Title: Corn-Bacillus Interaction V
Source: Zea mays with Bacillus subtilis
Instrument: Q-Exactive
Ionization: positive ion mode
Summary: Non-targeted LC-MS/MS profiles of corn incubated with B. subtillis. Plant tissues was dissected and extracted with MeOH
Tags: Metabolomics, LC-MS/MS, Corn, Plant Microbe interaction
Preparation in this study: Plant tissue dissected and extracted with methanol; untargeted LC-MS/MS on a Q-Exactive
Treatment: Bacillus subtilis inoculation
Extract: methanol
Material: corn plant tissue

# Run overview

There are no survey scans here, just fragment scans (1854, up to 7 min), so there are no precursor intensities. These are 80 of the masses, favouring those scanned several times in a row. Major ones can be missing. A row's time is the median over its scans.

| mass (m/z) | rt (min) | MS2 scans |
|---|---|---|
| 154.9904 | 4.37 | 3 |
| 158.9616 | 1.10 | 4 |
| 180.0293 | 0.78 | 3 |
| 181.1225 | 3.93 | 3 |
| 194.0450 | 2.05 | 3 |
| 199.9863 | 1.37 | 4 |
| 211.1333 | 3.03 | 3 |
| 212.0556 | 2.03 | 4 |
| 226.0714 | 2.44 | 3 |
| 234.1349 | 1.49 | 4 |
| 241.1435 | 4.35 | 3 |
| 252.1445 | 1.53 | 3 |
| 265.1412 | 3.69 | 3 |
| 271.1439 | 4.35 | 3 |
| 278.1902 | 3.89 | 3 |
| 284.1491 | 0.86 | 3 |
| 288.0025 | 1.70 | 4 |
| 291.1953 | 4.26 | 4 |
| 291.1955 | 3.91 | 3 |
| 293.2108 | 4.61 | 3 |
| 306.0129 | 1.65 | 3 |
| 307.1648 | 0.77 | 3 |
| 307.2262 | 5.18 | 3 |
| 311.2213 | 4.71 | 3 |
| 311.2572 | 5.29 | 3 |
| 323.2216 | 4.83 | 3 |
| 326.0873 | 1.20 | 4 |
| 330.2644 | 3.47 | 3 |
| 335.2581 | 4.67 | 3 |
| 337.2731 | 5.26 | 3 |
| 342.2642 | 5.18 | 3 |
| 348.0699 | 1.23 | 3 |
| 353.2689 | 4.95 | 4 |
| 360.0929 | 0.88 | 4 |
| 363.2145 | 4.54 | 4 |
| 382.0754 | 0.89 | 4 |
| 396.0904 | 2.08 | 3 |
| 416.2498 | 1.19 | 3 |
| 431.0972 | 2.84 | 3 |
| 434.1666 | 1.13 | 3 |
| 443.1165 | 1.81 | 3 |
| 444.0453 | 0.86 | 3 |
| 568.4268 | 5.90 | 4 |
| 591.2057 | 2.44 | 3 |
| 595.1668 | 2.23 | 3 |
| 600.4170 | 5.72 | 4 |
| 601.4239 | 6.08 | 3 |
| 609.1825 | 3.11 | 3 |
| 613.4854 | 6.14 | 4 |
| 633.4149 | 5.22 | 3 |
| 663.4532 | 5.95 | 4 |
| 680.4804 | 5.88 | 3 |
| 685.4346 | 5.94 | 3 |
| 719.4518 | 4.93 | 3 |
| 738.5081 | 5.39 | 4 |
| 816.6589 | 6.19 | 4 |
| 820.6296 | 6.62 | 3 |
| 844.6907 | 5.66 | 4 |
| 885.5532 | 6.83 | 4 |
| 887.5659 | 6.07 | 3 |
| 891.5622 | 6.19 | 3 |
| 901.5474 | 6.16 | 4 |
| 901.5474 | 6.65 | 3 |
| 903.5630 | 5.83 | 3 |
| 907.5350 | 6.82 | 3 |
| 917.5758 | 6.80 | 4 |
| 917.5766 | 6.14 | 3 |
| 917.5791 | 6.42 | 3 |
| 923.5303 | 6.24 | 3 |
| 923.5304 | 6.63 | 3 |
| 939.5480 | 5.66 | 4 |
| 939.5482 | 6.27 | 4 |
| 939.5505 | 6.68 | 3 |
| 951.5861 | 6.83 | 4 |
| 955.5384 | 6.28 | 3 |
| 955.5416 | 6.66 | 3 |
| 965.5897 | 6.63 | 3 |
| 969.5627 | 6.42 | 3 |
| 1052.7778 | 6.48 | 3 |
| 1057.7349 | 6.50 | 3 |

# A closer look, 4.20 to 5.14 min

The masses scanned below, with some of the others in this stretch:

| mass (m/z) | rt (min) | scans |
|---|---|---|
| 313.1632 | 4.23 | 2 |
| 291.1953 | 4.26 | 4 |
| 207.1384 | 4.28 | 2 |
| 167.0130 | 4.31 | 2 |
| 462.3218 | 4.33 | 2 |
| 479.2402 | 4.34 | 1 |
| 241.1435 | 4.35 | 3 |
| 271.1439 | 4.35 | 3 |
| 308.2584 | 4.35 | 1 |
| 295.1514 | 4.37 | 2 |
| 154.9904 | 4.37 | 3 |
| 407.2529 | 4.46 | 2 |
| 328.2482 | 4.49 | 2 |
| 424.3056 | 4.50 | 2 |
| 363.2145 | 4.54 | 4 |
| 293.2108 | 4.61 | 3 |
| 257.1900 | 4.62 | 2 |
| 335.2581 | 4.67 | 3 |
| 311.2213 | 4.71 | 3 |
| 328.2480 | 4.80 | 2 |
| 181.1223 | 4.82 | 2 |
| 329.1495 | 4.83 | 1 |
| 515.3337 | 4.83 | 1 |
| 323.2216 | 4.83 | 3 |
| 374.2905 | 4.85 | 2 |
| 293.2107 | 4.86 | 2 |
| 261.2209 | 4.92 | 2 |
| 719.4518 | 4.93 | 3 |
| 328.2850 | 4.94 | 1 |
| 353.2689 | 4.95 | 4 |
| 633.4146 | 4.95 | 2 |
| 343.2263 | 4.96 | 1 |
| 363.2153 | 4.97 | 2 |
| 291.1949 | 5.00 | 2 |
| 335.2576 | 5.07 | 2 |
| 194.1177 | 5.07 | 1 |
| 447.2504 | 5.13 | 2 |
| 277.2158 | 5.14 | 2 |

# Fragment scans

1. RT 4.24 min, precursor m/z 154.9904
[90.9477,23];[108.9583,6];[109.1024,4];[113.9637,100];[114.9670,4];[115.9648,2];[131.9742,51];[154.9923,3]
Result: Likely inorganic or metal-containing ion.

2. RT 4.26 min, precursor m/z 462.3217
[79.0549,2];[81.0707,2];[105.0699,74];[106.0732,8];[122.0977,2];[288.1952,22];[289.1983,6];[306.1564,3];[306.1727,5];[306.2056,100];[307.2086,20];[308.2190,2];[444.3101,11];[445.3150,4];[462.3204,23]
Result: Best ion formula, uncertain: C27H44NO5+. This scan alone may not settle the call.
Fragment ions: 462.3204 C27H44NO5+ precursor; 444.3101 C27H42NO4+ (loss of H2O); 306.2056 C18H28NO3+; 288.1952 C18H26NO2+; 105.0699 C8H9+

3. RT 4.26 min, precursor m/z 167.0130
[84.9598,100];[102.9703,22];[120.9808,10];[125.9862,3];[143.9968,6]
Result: Likely calcium adduct ion: CaC5H7N2O2+.

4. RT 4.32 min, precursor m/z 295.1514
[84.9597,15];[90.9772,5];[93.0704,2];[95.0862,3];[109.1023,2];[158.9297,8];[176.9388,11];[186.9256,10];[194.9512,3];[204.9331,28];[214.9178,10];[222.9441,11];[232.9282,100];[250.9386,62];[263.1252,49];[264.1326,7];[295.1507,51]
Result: Likely formula C14H24O5 ([M+Na]+, ion C14H24NaO5+). Much of the strong signal is not assigned to this ion.

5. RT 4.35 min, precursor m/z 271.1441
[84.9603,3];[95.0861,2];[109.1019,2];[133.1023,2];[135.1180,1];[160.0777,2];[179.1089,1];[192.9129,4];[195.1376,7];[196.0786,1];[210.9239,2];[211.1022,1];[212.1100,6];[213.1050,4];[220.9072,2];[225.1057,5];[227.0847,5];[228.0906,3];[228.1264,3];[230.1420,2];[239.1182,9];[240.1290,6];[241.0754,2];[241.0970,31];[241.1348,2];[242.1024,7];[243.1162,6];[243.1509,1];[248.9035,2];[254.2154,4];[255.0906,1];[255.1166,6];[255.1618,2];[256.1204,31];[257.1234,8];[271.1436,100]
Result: Likely formula C16H18N2O2 ([M+H]+, ion C16H19N2O2+). This scan alone may not settle the call.
Fragment ions: 271.1436 C16H19N2O2+ precursor; 256.1204 C15H16N2O2+•; 241.0970 C14H13N2O2+ (loss of C2H6); 239.1182 C15H15N2O+ (loss of CH4O); 228.0906 C13H12N2O2+•; 109.1019 C8H13+; 95.0861 C7H11+

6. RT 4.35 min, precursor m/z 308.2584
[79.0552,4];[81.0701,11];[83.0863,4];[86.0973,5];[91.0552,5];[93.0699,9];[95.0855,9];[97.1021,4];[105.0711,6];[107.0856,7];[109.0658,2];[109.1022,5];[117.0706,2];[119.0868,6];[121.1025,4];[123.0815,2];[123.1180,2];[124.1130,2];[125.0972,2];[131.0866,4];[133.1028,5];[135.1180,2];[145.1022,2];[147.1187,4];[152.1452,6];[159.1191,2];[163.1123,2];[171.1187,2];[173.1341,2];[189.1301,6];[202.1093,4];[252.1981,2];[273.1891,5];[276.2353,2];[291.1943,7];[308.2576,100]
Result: The ion is C19H34NO2+.
Fragment ions: 308.2576 C19H34NO2+ precursor; 163.1123 C11H15O+; 145.1022 C11H13+; 131.0866 C10H11+; 124.1130 C8H14N+; 117.0706 C9H9+; 109.1022 C8H13+; 109.0658 C7H9O+; 107.0856 C8H11+; 97.1021 C7H13+; 95.0855 C7H11+; 93.0699 C7H9+; 91.0552 C7H7+; 86.0973 C5H12N+; 83.0863 C6H11+; 81.0701 C6H9+; 79.0552 C6H7+

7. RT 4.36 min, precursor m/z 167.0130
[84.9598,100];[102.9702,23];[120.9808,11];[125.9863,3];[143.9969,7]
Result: Likely inorganic or metal-containing ion.

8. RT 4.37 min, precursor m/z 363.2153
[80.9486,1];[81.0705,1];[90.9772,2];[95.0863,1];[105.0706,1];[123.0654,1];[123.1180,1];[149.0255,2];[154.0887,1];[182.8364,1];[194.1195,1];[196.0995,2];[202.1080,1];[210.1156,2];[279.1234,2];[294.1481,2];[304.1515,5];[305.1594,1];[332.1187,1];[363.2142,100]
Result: The ion is C19H32NaO5+. This ion alone may not settle the call.

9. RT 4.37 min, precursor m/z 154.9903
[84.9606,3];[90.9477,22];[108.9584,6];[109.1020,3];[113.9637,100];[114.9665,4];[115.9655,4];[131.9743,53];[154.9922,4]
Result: Likely inorganic or metal-containing ion.

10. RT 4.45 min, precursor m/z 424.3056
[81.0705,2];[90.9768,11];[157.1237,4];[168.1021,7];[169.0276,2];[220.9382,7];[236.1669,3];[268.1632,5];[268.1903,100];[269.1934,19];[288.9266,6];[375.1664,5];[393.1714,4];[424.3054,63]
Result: Tentative formulas, best first: C24H42NO5+, score 0.36.

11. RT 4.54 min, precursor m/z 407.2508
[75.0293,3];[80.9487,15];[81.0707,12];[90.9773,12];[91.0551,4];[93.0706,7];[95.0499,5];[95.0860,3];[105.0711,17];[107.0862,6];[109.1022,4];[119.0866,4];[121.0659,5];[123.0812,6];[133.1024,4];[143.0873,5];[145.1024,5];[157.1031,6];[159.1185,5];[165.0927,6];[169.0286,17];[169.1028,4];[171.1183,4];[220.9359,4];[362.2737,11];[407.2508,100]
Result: Low-mass fragments fit 123.0812 C8H11O+, 107.0862 C8H11+, 95.0860 C7H11+, 95.0499 C6H7O+, 93.0706 C7H9+, 91.0551 C7H7+, 81.0707 C6H9+. Commonly read as 91.0551 (benzyl or tropylium), though other structures fit.

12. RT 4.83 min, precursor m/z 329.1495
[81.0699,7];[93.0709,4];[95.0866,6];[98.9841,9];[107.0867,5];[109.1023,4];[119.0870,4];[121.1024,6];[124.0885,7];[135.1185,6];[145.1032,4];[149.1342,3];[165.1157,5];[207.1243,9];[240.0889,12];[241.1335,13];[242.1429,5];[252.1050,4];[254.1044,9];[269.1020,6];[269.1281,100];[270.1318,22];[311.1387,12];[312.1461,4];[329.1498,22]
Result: Likely formula C18H20N2O4 ([M+H]+, ion C18H21N2O4+).
Fragment ions: 329.1498 C18H21N2O4+ precursor; 311.1387 C18H19N2O3+ (loss of H2O); 269.1281 C16H17N2O2+ (loss of C2H4O2); 241.1335 C15H17N2O+ (loss of C3H4O3); 240.0889 C14H12N2O2+•; 95.0866 C7H11+; 93.0709 C7H9+; 81.0699 C6H9+

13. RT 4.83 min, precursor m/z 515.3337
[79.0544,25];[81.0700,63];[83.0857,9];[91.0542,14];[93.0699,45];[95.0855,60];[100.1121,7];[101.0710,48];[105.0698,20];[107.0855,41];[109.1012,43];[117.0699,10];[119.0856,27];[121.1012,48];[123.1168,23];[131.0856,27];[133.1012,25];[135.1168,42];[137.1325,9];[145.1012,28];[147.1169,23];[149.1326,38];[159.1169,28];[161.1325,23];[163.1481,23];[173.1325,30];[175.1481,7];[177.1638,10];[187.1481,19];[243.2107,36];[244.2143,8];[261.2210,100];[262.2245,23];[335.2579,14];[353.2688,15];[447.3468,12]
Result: Low-mass fragments fit 173.1325 C13H17+, 163.1481 C12H19+, 161.1325 C12H17+, 159.1169 C12H15+, 149.1326 C11H17+, 147.1169 C11H15+, 145.1012 C11H13+, 137.1325 C10H17+, 135.1168 C10H15+, 133.1012 C10H13+, 131.0856 C10H11+, 123.1168 C9H15+, 121.1012 C9H13+, 119.0856 C9H11+, 117.0699 C9H9+, 109.1012 C8H13+, 107.0855 C8H11+, 105.0698 C8H9+, 101.0710 C4H9N2O+, 100.1121 C6H14N+, 95.0855 C7H11+, 93.0699 C7H9+, 91.0542 C7H7+, 83.0857 C6H11+, 81.0700 C6H9+, 79.0544 C6H7+. Tentative formulas, best first: C26H47N2O8+, score 0.24.

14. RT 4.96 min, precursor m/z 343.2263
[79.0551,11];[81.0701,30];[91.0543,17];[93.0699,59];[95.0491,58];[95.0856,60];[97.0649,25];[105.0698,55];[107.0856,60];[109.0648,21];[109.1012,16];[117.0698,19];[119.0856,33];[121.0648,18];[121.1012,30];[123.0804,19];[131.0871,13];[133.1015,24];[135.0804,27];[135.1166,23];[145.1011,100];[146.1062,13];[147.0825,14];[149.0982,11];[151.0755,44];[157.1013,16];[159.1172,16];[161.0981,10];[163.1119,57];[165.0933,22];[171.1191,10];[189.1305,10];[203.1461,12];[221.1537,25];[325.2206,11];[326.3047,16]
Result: The ion is C22H31O3+.
Fragment ions: 221.1537 C14H21O2+; 163.1119 C11H15O+; 159.1172 C12H15+; 157.1013 C12H13+; 151.0755 C9H11O2+; 145.1011 C11H13+; 135.1166 C10H15+; 135.0804 C9H11O+; 133.1015 C10H13+; 123.0804 C8H11O+; 121.1012 C9H13+; 121.0648 C8H9O+; 119.0856 C9H11+; 117.0698 C9H9+; 109.1012 C8H13+; 109.0648 C7H9O+; 107.0856 C8H11+; 105.0698 C8H9+; 97.0649 C6H9O+; 95.0856 C7H11+; 95.0491 C6H7O+; 93.0699 C7H9+; 91.0543 C7H7+; 81.0701 C6H9+; 79.0551 C6H7+

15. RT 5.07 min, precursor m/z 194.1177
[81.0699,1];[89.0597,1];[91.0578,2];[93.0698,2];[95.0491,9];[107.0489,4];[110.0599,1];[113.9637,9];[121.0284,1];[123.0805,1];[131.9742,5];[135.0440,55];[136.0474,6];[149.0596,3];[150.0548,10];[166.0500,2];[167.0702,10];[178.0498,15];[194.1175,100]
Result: The ion is C11H16NO2+.
Fragment ions: 194.1175 C11H16NO2+ precursor; 150.0548 C8H8NO2+ (loss of C3H8); 149.0596 C9H9O2+ (loss of C2H7N); 135.0440 C8H7O2+ (loss of C3H9N); 107.0489 C7H7O+ (loss of C4H9NO); 95.0491 C6H7O+ (loss of C5H9NO)

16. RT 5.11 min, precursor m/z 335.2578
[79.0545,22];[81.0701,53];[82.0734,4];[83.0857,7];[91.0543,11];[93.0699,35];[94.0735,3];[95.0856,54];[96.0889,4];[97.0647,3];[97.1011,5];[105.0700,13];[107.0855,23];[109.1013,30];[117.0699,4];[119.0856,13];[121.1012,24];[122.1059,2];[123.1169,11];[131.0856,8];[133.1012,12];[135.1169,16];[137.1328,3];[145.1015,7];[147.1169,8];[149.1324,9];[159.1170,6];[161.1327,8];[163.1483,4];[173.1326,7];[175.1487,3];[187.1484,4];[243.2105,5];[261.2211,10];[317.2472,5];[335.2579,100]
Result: The ion is C21H35O3+.
Fragment ions: 335.2579 C21H35O3+ precursor; 317.2472 C21H33O2+ (loss of H2O); 261.2211 C18H29O+ (loss of C3H6O2); 243.2105 C18H27+ (loss of C3H8O3); 187.1484 C14H19+; 175.1487 C13H19+; 173.1326 C13H17+; 163.1483 C12H19+; 161.1327 C12H17+; 159.1170 C12H15+; 149.1324 C11H17+; 147.1169 C11H15+; 145.1015 C11H13+; 137.1328 C10H17+; 135.1169 C10H15+; 133.1012 C10H13+; 131.0856 C10H11+; 123.1169 C9H15+; 121.1012 C9H13+; 119.0856 C9H11+; 117.0699 C9H9+; 109.1013 C8H13+; 107.0855 C8H11+; 105.0700 C8H9+; 97.1011 C7H13+; 97.0647 C6H9O+; 95.0856 C7H11+; 93.0699 C7H9+; 91.0543 C7H7+; 83.0857 C6H11+; 81.0701 C6H9+; 79.0545 C6H7+

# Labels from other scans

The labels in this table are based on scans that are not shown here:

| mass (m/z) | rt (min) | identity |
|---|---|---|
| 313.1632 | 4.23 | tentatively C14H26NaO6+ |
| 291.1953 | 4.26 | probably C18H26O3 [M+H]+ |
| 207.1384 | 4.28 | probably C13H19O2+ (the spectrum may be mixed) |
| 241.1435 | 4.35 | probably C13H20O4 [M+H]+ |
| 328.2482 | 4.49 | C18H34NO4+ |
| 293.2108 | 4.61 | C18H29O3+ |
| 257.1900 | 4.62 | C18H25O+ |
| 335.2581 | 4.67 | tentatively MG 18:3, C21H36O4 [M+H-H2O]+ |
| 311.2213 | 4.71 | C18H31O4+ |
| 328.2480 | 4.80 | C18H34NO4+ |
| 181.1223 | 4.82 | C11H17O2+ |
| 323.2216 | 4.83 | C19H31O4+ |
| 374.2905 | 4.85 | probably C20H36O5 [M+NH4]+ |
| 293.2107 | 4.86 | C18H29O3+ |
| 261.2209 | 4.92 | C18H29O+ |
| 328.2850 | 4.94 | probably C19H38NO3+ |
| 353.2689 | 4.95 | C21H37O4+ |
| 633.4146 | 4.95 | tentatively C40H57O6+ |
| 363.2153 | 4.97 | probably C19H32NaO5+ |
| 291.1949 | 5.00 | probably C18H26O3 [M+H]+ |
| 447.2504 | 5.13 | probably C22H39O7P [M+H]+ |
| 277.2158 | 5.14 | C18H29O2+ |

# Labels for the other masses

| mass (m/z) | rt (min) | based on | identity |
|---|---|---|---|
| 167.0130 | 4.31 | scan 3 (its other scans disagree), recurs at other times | probably a calcium adduct ion (perhaps background, or a peak's tail) |
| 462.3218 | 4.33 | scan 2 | tentatively C27H44NO5+ |
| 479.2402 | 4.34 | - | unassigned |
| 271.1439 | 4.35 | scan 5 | probably C16H18N2O2 [M+H]+ |
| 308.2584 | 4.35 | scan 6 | C19H34NO2+ |
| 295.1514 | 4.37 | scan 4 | probably C14H24O5 [M+Na]+ (the spectrum may be mixed) |
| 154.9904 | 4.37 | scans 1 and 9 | probably an inorganic or metal-containing ion |
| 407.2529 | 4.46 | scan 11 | unassigned |
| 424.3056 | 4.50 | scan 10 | unassigned |
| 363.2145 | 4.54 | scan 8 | probably C19H32NaO5+ |
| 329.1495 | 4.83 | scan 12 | probably C18H20N2O4 [M+H]+ |
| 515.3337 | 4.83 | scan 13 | unassigned |
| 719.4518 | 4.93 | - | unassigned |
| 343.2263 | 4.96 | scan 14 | C22H31O3+ |
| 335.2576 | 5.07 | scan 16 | C21H35O3+ |
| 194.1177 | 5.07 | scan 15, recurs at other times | C11H16NO2+ (perhaps background, or a peak's tail) |